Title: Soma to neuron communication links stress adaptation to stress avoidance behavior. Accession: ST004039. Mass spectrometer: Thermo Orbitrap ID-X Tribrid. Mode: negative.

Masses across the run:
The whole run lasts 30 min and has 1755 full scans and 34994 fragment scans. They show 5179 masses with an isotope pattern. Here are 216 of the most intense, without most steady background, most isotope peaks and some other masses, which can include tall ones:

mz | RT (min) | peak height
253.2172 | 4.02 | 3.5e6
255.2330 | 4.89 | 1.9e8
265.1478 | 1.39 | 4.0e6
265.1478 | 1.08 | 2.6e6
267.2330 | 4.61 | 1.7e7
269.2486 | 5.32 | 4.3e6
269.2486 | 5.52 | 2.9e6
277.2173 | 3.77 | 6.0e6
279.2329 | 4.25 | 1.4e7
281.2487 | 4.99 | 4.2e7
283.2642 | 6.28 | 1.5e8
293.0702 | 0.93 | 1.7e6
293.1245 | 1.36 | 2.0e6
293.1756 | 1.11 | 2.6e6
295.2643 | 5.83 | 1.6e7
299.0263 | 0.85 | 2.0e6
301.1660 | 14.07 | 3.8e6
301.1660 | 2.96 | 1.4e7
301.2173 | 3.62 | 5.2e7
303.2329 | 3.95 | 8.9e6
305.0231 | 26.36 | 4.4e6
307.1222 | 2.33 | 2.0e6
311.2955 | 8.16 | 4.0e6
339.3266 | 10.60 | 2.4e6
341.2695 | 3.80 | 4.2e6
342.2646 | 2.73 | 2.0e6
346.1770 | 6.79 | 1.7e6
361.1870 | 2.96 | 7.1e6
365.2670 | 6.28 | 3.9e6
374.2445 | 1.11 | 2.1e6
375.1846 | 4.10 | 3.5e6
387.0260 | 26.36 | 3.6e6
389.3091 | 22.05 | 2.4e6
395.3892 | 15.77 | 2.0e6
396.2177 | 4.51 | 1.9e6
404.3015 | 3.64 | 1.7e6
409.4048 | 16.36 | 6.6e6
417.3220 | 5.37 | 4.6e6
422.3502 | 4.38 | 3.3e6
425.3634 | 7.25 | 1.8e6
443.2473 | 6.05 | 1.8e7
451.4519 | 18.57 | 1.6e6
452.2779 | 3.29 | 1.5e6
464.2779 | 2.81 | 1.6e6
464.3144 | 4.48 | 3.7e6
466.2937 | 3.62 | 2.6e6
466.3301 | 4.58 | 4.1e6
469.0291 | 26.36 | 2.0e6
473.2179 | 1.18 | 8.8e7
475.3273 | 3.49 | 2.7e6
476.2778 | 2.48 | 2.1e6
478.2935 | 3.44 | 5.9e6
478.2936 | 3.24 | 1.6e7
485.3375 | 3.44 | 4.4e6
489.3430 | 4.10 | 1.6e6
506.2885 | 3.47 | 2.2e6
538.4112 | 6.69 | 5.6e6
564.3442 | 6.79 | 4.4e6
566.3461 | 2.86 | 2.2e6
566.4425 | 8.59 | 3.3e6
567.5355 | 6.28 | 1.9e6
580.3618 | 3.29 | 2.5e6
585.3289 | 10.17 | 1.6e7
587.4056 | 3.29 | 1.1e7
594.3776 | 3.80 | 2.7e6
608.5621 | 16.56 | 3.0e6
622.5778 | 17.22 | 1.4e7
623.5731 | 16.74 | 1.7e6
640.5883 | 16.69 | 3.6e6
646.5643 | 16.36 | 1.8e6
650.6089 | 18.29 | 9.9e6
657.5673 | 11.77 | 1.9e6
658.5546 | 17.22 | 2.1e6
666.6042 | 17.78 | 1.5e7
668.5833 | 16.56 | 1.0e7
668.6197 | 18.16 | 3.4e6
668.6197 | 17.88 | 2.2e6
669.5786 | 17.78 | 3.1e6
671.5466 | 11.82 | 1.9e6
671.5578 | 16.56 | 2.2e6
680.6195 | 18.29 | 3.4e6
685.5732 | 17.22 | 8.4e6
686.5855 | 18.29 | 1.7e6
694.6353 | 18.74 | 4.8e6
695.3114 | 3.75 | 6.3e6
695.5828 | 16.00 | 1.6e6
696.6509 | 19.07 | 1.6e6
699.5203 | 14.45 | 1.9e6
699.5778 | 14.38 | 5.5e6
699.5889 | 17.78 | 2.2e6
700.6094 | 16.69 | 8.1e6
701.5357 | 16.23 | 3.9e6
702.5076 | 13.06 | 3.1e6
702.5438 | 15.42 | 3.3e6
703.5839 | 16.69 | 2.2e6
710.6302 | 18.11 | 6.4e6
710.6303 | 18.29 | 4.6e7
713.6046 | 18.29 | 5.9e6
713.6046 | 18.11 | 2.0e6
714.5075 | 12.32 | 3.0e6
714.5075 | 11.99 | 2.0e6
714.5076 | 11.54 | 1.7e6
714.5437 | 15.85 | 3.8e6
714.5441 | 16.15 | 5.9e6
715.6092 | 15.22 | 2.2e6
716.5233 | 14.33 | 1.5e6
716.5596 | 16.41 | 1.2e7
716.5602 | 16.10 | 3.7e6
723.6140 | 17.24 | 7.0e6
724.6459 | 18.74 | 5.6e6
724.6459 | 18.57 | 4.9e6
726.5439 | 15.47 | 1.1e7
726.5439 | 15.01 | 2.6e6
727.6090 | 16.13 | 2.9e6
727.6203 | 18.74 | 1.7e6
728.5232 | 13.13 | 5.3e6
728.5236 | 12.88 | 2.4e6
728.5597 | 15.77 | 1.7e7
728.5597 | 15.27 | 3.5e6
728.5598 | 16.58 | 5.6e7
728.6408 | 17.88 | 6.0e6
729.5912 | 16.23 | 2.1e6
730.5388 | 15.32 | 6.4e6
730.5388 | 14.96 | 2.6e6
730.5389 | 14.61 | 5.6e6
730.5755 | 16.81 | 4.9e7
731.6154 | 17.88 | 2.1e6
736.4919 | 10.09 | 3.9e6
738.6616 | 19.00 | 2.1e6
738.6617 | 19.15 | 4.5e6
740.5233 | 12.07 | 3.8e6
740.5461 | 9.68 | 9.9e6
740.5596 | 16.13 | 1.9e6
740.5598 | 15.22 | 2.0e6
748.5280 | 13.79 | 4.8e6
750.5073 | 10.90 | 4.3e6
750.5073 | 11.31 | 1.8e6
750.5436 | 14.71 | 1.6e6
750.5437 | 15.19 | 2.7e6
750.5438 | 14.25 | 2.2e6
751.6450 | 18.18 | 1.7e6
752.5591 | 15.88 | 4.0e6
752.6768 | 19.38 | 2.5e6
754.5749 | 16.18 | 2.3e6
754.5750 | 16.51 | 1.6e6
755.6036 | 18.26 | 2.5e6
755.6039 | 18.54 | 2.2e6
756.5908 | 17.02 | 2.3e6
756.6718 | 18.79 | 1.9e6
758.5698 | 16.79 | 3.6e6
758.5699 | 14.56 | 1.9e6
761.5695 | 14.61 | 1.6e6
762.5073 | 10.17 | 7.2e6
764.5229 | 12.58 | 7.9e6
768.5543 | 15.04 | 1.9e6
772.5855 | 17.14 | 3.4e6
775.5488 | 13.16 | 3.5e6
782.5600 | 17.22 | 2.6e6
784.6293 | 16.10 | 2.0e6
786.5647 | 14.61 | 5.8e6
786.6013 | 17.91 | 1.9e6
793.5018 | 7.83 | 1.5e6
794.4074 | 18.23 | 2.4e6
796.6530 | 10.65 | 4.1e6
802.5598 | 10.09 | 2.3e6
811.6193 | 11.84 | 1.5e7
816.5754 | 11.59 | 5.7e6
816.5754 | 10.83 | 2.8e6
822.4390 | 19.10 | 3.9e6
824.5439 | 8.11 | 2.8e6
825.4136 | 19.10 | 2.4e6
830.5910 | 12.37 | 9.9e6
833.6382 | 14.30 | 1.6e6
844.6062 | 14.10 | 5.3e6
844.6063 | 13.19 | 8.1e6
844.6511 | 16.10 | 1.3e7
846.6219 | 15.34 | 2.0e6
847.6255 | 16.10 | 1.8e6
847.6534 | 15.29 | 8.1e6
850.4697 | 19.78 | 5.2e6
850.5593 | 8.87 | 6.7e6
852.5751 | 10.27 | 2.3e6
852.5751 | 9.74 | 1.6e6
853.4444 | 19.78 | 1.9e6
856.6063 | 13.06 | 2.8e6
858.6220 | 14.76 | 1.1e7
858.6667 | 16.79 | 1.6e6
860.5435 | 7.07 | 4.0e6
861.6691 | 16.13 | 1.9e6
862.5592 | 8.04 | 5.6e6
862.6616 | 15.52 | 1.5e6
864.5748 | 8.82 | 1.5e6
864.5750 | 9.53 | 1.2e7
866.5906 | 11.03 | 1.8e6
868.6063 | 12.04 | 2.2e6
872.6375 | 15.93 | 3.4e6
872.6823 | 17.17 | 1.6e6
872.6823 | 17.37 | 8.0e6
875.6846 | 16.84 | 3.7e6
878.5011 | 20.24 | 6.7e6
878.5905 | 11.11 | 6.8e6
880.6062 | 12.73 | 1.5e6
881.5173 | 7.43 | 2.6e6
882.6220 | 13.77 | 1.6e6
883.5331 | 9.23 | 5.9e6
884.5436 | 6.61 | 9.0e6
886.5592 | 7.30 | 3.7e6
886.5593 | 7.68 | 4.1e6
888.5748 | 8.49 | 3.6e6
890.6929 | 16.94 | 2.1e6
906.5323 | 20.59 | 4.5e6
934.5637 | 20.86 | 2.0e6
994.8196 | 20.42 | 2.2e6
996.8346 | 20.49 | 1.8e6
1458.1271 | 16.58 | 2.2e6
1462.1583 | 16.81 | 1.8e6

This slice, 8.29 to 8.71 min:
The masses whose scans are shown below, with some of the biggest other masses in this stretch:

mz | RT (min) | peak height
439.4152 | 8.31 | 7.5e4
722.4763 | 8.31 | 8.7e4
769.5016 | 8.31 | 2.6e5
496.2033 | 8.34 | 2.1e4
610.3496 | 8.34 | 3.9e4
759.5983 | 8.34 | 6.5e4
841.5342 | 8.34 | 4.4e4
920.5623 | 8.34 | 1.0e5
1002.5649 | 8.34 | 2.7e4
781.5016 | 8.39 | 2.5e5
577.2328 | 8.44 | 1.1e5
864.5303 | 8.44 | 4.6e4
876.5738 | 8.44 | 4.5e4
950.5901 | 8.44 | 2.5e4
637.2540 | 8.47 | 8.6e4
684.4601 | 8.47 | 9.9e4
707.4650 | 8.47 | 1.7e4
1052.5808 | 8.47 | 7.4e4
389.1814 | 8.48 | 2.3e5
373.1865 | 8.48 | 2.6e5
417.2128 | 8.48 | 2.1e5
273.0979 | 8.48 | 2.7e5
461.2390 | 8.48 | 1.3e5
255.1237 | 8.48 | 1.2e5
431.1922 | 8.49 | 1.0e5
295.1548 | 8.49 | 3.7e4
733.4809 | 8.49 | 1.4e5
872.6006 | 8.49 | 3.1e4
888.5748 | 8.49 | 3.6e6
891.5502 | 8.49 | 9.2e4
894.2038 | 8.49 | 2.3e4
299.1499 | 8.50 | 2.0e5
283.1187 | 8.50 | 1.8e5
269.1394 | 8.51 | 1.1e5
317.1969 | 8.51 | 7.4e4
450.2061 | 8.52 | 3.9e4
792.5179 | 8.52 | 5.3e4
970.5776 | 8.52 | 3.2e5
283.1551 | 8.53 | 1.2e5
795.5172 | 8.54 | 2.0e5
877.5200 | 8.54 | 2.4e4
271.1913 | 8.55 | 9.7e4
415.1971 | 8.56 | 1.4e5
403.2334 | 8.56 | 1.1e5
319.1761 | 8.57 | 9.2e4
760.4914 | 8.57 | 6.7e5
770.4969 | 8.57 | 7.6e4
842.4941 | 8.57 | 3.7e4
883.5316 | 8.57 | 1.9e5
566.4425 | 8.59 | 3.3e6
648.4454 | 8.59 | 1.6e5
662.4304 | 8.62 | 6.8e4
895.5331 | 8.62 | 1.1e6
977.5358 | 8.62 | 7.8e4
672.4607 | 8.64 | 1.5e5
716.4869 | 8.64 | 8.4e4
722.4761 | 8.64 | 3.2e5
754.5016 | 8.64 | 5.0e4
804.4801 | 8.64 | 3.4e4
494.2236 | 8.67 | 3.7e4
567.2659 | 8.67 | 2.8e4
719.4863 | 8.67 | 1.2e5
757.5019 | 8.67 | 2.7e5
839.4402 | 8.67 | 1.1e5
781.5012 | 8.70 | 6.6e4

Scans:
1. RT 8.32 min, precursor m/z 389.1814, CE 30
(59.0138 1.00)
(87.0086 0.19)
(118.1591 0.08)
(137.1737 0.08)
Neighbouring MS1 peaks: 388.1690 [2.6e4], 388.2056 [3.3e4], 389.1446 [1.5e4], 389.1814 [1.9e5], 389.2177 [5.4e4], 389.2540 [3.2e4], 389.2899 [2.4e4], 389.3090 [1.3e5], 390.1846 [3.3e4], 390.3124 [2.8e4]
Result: Composition C18H29O9-; not identified further. Estimated probability 0.99.
Annotated peaks:
- 87.0086: C3H3O3-
- 59.0138: C2H3O2-

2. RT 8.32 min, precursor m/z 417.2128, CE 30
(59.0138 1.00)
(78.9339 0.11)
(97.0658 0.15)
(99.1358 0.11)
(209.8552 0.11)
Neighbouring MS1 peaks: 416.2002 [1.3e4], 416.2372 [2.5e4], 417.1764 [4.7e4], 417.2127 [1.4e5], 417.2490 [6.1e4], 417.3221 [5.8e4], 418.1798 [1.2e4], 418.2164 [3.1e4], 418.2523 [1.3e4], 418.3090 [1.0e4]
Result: Tentative composition C20H33O9-. Estimated probability 0.83. The spectrum may be mixed.
Annotated peaks:
- 97.0658: C6H9O-
- 59.0138: C2H3O2-

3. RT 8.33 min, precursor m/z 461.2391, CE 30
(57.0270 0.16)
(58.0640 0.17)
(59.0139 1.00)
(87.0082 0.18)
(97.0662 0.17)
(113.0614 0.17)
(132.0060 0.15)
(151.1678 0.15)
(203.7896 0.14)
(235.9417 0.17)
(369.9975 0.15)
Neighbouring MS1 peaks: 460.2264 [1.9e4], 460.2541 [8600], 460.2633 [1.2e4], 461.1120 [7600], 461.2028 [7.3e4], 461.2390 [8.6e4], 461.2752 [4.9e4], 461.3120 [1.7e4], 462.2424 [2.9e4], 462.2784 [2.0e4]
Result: Tentative composition C22H37O10-. Estimated probability 0.68. The spectrum may be mixed.
Annotated peaks:
- 113.0614: C6H9O2-
- 97.0662: C6H9O-
- 87.0082: C3H3O3-
- 59.0139: C2H3O2-

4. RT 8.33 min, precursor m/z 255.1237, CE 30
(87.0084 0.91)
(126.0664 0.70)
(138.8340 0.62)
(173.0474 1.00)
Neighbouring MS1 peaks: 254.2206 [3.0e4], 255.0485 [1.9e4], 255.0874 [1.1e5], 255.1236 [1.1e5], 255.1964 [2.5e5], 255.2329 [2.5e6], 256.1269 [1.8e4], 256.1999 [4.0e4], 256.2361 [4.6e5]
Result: Composition C13H19O5-; not identified further. A better scan would help confirm this. The spectrum may be mixed.

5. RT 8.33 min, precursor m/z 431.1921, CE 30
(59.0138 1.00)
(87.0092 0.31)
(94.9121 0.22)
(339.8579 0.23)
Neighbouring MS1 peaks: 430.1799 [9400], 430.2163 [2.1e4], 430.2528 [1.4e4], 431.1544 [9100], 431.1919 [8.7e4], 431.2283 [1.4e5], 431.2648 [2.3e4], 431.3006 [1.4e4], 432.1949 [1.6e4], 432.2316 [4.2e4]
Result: Tentative composition C20H31O10-. Estimated probability 0.85. The spectrum may be mixed.
Annotated peaks:
- 87.0092: C3H3O3-
- 59.0138: C2H3O2-

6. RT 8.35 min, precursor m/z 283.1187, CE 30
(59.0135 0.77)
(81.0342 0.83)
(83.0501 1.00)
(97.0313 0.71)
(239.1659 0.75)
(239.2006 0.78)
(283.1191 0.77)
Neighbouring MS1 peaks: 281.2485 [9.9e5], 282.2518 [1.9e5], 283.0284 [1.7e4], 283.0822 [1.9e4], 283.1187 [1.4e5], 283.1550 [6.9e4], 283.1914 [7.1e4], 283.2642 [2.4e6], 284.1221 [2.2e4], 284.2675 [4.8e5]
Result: Composition C14H19O6-; not identified further. A better scan would help confirm this. Estimated probability 0.97. The spectrum may be mixed.
Annotated peaks:
- 283.1191: C14H19O6- (precursor)
- 83.0501: C5H7O-
- 81.0342: C5H5O-
- 59.0135: C2H3O2-

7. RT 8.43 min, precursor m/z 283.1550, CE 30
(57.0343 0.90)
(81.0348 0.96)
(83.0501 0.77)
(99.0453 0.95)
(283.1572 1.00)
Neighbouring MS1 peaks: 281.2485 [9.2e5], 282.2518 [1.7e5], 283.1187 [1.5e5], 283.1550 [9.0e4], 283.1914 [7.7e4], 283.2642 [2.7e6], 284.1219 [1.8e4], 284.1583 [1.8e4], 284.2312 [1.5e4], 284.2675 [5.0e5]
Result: Composition C15H23O5-; not identified further. Estimated probability 0.99.
Annotated peaks:
- 283.1572: C15H23O5- (precursor)
- 99.0453: C5H7O2-
- 83.0501: C5H7O-
- 81.0348: C5H5O-
- 57.0343: C3H5O-

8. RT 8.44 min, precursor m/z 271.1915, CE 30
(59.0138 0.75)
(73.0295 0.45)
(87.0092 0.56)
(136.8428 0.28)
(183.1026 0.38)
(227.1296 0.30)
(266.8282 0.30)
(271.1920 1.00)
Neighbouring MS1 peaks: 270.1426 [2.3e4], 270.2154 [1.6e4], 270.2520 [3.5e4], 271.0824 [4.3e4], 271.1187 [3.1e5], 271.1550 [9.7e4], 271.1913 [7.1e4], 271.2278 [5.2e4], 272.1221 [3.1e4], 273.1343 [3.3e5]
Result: Composition C15H27O4-; not identified further. Estimated probability 1.00.
Annotated peaks:
- 271.1920: C15H27O4- (precursor)
- 227.1296: C12H19O4- loss of C3H8
- 183.1026: C10H15O3- loss of C5H12O
- 87.0092: C3H3O3-
- 73.0295: C3H5O2-
- 59.0138: C2H3O2-

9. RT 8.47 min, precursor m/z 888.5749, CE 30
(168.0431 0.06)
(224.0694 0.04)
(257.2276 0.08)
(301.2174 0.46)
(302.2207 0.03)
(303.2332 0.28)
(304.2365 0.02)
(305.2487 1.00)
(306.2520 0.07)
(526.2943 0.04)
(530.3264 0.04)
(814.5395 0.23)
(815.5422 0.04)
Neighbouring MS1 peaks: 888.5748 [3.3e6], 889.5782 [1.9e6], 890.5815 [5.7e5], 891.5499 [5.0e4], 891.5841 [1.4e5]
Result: phosphatidylcholine; PC 40:8; C48H80NO8P; [M+CH3COO]-.
Annotated peaks:
- 814.5395: C47H77NO8P- loss of C3H6O2
- 305.2487: C20H33O2-
- 303.2332: C20H31O2-
- 301.2174: C20H29O2-
- 257.2276: C19H29-
- 168.0431: C4H11NO4P-

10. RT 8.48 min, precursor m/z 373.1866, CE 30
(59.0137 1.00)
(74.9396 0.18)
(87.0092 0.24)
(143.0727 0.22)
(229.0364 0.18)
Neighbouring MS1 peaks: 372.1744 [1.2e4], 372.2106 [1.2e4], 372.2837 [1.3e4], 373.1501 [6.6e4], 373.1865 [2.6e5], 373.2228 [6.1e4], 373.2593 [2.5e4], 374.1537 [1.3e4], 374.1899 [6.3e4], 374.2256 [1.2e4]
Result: Composition C18H29O8-; not identified further. Estimated probability 0.92.
Annotated peaks:
- 229.0364: C9H9O7-
- 87.0092: C3H3O3-
- 59.0137: C2H3O2-

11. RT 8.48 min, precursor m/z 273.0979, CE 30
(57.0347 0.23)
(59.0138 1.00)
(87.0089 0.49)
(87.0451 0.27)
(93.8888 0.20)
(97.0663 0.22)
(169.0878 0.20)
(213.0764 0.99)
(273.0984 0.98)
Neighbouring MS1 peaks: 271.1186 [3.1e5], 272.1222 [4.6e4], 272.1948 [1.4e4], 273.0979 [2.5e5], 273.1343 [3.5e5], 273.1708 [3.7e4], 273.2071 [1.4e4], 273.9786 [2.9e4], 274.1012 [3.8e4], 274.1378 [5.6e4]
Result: Composition C12H17O7-; not identified further. Estimated probability 0.99.
Annotated peaks:
- 273.0984: C12H17O7- (precursor)
- 213.0764: C10H13O5- loss of C2H4O2
- 169.0878: C9H13O3-
- 97.0663: C6H9O-
- 87.0451: C4H7O2-
- 87.0089: C3H3O3-
- 59.0138: C2H3O2-
- 57.0347: C3H5O-

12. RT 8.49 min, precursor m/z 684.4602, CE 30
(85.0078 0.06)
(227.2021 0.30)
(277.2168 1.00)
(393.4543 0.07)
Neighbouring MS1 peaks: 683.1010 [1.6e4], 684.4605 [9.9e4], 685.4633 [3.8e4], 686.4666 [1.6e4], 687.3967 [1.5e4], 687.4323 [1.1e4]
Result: Likely the lipid PE 32:3 (C37H68NO8P, [M-H]-). Estimated probability 0.72.
Annotated peaks:
- 277.2168: C18H29O2-
- 227.2021: C14H27O2-

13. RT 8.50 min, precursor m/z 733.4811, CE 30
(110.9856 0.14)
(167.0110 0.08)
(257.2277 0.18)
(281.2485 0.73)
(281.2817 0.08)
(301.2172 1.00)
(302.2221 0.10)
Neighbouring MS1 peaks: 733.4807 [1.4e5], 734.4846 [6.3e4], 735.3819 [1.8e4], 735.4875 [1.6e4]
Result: Likely formula C42H71O8P ([M-H]-, ion C42H70O8P-). Estimated probability 0.99.
Annotated peaks:
- 301.2172: C20H29O2-
- 281.2485: C18H33O2-
- 257.2277: C19H29-
- 167.0110: C4H8O5P-
- 110.9856: CH4O4P-
Possible structures for C42H71O8P [M-H]- (probability):
- CCC=CCC=CCC=CCC=CCC=CCCCC(=O)OC(COC(=O)CCCCCCCC=CCCCCCCCC)COP(=O)(O)OC 0.47
- CCC=CCC=CCC=CCC=CCC=CCCCC(=O)OCC(COP(=O)(O)OC)OC(=O)CCCCCCCC=CCCCCCCCC (in silico) 0.04
- other 0.49

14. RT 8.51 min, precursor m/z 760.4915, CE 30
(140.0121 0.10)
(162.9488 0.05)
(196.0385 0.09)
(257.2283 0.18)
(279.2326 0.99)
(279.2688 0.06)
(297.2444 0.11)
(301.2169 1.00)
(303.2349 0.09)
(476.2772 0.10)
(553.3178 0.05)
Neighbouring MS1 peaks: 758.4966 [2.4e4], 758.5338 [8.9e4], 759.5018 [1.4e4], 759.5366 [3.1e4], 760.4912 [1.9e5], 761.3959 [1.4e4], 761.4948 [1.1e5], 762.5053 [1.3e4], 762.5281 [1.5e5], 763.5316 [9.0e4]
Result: The fragments point to phosphatidylethanolamine: PE 18:2_20:5, C43H72NO8P, [M-H]-.
Annotated peaks:
- 476.2772: C23H43NO7P-
- 301.2169: C20H29O2-
- 297.2444: C18H33O3-
- 279.2688: C19H35O-
- 279.2326: C18H31O2-
- 257.2283: C19H29-
- 196.0385: C5H11NO5P-
- 140.0121: C2H7NO4P-

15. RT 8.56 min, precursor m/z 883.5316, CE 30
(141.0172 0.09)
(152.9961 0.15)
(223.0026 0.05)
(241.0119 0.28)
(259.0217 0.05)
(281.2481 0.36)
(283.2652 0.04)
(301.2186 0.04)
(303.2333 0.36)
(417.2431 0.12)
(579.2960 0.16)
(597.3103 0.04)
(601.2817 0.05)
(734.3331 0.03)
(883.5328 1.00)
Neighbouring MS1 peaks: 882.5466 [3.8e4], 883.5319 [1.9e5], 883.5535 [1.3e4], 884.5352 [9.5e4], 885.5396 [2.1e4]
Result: Lipid: PI 18:1_20:4 (C47H81O13P, [M-H]-).
Annotated peaks:
- 883.5328: C47H80O13P- (precursor)
- 417.2431: C28H33O3-
- 303.2333: C20H31O2-
- 283.2652: C18H35O2-
- 281.2481: C18H33O2-
- 259.0217: C6H12O9P-
- 241.0119: C6H10O8P-
- 152.9961: C3H6O5P-

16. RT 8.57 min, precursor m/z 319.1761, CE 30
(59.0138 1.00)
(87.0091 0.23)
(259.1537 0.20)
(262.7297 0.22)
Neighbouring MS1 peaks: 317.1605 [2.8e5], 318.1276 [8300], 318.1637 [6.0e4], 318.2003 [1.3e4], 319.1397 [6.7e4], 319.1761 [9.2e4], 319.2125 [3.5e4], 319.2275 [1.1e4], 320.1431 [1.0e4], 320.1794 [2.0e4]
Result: Composition C15H27O7-; not identified further. Estimated probability 0.98.
Annotated peaks:
- 87.0091: C3H3O3-
- 59.0138: C2H3O2-

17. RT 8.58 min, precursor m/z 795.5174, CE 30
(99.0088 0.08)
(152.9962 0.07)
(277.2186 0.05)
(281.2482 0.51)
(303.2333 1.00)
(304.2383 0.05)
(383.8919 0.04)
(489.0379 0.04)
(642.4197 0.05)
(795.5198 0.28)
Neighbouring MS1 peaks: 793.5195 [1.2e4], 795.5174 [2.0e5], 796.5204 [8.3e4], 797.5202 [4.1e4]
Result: The fragments point to phosphatidylglycerol (or its isomer BMP): PG 18:1_20:4, C44H77O10P, [M-H]-. Double-bond positions are not determined.
Annotated peaks:
- 795.5198: C44H76O10P- (precursor)
- 303.2333: C20H31O2-
- 281.2482: C18H33O2-
- 152.9962: C3H6O5P-
- 99.0088: C4H3O3-

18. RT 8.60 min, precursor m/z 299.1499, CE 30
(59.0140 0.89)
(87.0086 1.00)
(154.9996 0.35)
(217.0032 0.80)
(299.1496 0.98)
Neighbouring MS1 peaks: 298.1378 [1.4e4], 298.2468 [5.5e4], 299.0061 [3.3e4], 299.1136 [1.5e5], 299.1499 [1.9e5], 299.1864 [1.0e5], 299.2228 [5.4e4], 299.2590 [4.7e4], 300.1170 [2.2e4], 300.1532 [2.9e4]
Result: Tentative composition C15H23O6-. A better scan would help confirm this. Estimated probability 0.89. The spectrum may be mixed.
Annotated peaks:
- 299.1496: C15H23O6- (precursor)
- 87.0086: C3H3O3-
- 59.0140: C2H3O2-

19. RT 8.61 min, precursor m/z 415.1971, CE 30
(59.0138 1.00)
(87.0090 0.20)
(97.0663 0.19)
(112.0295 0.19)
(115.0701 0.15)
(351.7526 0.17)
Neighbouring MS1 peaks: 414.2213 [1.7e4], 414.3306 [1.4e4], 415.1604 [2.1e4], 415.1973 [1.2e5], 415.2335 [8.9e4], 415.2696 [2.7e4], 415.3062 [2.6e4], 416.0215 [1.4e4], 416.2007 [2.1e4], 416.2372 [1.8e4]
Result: Tentative composition C20H31O9-. Estimated probability 0.88. The spectrum may be mixed.
Annotated peaks:
- 97.0663: C6H9O-
- 87.0090: C3H3O3-
- 59.0138: C2H3O2-

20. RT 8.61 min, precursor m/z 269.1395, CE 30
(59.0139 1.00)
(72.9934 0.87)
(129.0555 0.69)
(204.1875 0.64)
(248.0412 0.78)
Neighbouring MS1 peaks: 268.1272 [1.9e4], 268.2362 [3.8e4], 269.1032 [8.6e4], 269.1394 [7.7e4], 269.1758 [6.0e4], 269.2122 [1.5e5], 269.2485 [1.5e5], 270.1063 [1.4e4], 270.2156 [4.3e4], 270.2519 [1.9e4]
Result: Tentative composition C14H21O5-. Estimated probability 0.72. The spectrum may be mixed.
Annotated peaks:
- 129.0555: C6H9O3-
- 72.9934: C2HO3-
- 59.0139: C2H3O2-

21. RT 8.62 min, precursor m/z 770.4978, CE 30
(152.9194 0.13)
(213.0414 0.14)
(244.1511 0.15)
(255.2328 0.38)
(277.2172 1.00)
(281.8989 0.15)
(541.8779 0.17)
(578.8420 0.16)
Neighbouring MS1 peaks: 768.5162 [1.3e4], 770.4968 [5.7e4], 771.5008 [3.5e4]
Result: Tentatively the lipid PS 35:3 (C41H74NO10P, [M-H]-). A better scan would help confirm this. Estimated probability 0.67.
Annotated peaks:
- 277.2172: C18H29O2-
- 255.2328: C16H31O2-
- 213.0414: C9H9O6-

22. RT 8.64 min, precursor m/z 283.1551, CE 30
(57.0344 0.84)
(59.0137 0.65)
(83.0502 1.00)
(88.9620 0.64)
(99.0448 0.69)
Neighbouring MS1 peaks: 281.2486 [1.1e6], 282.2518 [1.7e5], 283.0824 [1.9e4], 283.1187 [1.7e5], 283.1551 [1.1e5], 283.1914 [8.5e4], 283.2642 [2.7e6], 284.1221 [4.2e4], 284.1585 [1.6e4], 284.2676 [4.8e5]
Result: Composition C15H23O5-; not identified further. Estimated probability 0.99.
Annotated peaks:
- 99.0448: C5H7O2-
- 83.0502: C5H7O-
- 59.0137: C2H3O2-
- 57.0344: C3H5O-

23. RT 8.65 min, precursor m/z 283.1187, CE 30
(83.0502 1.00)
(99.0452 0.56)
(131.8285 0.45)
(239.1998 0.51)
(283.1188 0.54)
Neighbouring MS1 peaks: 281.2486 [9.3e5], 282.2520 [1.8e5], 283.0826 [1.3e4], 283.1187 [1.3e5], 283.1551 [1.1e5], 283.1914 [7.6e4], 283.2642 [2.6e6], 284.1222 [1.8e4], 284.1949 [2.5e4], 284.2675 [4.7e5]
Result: Composition C14H19O6-; not identified further. Estimated probability 0.90.
Annotated peaks:
- 283.1188: C14H19O6- (precursor)
- 99.0452: C5H7O2-
- 83.0502: C5H7O-

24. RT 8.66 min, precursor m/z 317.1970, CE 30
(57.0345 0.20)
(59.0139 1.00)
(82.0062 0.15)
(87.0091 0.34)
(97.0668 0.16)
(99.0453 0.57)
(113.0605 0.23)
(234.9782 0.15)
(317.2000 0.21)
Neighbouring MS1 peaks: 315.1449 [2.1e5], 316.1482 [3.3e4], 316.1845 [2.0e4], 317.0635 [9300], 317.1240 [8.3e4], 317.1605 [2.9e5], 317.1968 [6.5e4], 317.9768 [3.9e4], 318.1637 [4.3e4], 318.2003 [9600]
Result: Composition C16H29O6-; not identified further. Estimated probability 0.98.
Annotated peaks:
- 317.2000: C16H29O6- (precursor)
- 113.0605: C6H9O2-
- 99.0453: C5H7O2-
- 97.0668: C6H9O-
- 87.0091: C3H3O3-
- 82.0062: C4H2O2-•
- 59.0139: C2H3O2-
- 57.0345: C3H5O-

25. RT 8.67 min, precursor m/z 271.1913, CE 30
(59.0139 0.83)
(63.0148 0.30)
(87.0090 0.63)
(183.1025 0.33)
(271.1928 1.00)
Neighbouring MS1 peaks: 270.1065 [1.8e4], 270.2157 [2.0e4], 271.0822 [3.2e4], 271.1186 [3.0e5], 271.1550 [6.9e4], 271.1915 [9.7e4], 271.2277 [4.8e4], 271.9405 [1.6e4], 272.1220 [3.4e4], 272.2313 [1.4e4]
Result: Composition C15H27O4-; not identified further. Estimated probability 0.99.
Annotated peaks:
- 271.1928: C15H27O4- (precursor)
- 183.1025: C10H15O3- loss of C5H12O
- 87.0090: C3H3O3-
- 59.0139: C2H3O2-

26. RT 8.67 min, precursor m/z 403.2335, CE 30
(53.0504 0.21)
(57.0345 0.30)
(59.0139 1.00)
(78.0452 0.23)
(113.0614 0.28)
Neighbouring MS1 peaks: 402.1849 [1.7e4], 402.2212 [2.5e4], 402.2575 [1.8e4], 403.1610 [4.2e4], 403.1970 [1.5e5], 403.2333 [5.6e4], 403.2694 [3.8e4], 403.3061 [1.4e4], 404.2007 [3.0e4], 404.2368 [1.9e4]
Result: Composition C20H35O8-; not identified further. Estimated probability 0.97.
Annotated peaks:
- 113.0614: C6H9O2-
- 59.0139: C2H3O2-
- 57.0345: C3H5O-

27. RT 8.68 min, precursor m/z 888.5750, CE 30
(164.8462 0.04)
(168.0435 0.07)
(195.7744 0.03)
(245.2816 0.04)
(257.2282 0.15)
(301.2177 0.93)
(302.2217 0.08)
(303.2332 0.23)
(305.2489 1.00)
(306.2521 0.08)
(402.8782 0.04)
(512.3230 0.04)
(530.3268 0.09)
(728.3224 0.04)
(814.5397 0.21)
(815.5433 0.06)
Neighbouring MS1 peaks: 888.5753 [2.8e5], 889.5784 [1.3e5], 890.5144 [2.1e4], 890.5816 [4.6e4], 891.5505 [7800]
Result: Fragments are those of a phosphatidylcholine. Mass fits PC 20:3_20:5, C48H80NO8P, as [M+CH3COO]-.
Annotated peaks:
- 814.5397: C47H77NO8P- loss of C3H6O2
- 530.3268: C27H49NO7P-
- 305.2489: C20H33O2-
- 303.2332: C20H31O2-
- 301.2177: C20H29O2-
- 257.2282: C19H29-
- 168.0435: C4H11NO4P-

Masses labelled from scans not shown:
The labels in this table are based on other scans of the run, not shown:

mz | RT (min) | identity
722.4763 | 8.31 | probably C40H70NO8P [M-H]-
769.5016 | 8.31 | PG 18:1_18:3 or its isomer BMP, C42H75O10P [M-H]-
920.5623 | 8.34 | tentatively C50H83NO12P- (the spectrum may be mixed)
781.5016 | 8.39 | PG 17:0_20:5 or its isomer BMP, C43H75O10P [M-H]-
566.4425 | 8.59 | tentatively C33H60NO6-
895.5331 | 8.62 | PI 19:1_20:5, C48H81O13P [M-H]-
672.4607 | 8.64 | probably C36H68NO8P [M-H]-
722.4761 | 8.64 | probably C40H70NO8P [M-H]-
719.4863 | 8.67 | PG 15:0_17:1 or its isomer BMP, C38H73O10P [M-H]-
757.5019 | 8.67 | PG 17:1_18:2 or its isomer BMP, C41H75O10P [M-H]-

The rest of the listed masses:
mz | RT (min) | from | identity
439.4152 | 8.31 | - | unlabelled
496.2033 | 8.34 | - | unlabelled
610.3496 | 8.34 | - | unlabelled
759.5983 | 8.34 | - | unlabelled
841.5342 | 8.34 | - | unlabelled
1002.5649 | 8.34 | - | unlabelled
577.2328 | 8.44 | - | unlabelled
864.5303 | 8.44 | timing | probably [M+Cl]- of the molecule that gives 888.5748 (PC 40:8)
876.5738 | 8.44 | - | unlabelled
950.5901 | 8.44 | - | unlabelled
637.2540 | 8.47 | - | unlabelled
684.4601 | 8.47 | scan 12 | likely PE 32:3, C37H68NO8P [M-H]-
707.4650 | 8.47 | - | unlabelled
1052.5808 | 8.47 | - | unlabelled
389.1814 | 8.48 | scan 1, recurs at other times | C18H29O9- (perhaps background, or a peak's tail)
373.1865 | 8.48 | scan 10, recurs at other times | C18H29O8- (perhaps background, or a peak's tail)
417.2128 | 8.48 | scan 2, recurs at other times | tentatively C20H33O9- (the spectrum may be mixed) (perhaps background, or a peak's tail)
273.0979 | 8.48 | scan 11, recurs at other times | C12H17O7- (perhaps background, or a peak's tail)
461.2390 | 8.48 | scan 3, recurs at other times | tentatively C22H37O10- (the spectrum may be mixed) (perhaps background, or a peak's tail)
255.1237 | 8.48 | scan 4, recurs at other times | probably C13H19O5- (the spectrum may be mixed) (perhaps background, or a peak's tail)
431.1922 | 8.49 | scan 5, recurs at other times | tentatively C20H31O10- (the spectrum may be mixed) (perhaps background, or a peak's tail)
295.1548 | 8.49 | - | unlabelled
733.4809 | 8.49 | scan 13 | probably C42H71O8P [M-H]-
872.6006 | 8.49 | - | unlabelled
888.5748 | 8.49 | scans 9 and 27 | PC 40:8, C48H80NO8P [M+CH3COO]-
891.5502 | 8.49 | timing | probably [M+NO3]- of the molecule that gives 888.5748 (PC 40:8)
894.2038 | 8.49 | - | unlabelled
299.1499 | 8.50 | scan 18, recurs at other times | tentatively C15H23O6- (the spectrum may be mixed) (perhaps background, or a peak's tail)
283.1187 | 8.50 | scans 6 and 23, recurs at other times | probably C14H19O6- (the spectrum may be mixed) (perhaps background, or a peak's tail)
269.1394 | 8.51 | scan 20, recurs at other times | tentatively C14H21O5- (the spectrum may be mixed) (perhaps background, or a peak's tail)
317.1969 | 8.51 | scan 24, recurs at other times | C16H29O6- (perhaps background, or a peak's tail)
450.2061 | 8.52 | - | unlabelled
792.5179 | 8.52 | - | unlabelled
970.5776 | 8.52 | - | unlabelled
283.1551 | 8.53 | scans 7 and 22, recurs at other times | C15H23O5- (perhaps background, or a peak's tail)
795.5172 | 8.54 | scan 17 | PG 18:1_20:4 or its isomer BMP, C44H77O10P [M-H]-
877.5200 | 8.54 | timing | probably [M-H+CH3COONa]- of the molecule that gives 795.5172 (PG 18:1_20:4 or its isomer BMP)
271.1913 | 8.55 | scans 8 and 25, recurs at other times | C15H27O4- (perhaps background, or a peak's tail)
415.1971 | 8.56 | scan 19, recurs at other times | tentatively C20H31O9- (the spectrum may be mixed) (perhaps background, or a peak's tail)
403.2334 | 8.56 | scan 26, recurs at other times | C20H35O8- (perhaps background, or a peak's tail)
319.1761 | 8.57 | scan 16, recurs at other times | C15H27O7- (perhaps background, or a peak's tail)
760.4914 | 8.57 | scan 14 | PE 18:2_20:5, C43H72NO8P [M-H]-
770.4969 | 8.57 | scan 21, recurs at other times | tentatively PS 35:3, C41H74NO10P [M-H]- (perhaps background, or a peak's tail)
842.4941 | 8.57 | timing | probably [M-H+CH3COONa]- of the molecule that gives 760.4914 (PE 18:2_20:5)
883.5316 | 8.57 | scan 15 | PI 18:1_20:4, C47H81O13P [M-H]-
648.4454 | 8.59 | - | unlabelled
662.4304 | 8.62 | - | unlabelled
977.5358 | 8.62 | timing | probably [M-H+CH3COONa]- of the molecule that gives 895.5331 (PI 19:1_20:5)
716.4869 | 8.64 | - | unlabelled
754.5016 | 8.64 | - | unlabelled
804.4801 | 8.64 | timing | probably [M-H+CH3COONa]- of the molecule that gives 722.4761 (C40H70NO8P)
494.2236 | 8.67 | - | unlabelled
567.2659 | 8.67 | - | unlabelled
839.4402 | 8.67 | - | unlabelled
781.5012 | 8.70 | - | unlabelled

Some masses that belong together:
- At 8.49 min, 3 masses probably come from one molecule, PC 40:8 (C48H80NO8P): 888.5748 [M+CH3COO]-, 864.5303 [M+Cl]- and 891.5502 [M+NO3]-.
- At 8.54 min, 2 masses probably come from one molecule, PG 18:1_20:4 or its isomer BMP (C44H77O10P): 795.5172 [M-H]- and 877.5200 [M-H+CH3COONa]-.
- At 8.57 min, 2 masses probably come from one molecule, PE 18:2_20:5 (C43H72NO8P): 760.4914 [M-H]- and 842.4941 [M-H+CH3COONa]-.
- At 8.62 min, 2 masses probably come from one molecule, PI 19:1_20:5 (C48H81O13P): 895.5331 [M-H]- and 977.5358 [M-H+CH3COONa]-.
- At 8.64 min, 2 masses probably come from one molecule, C40H70NO8P: 722.4761 [M-H]- and 804.4801 [M-H+CH3COONa]-.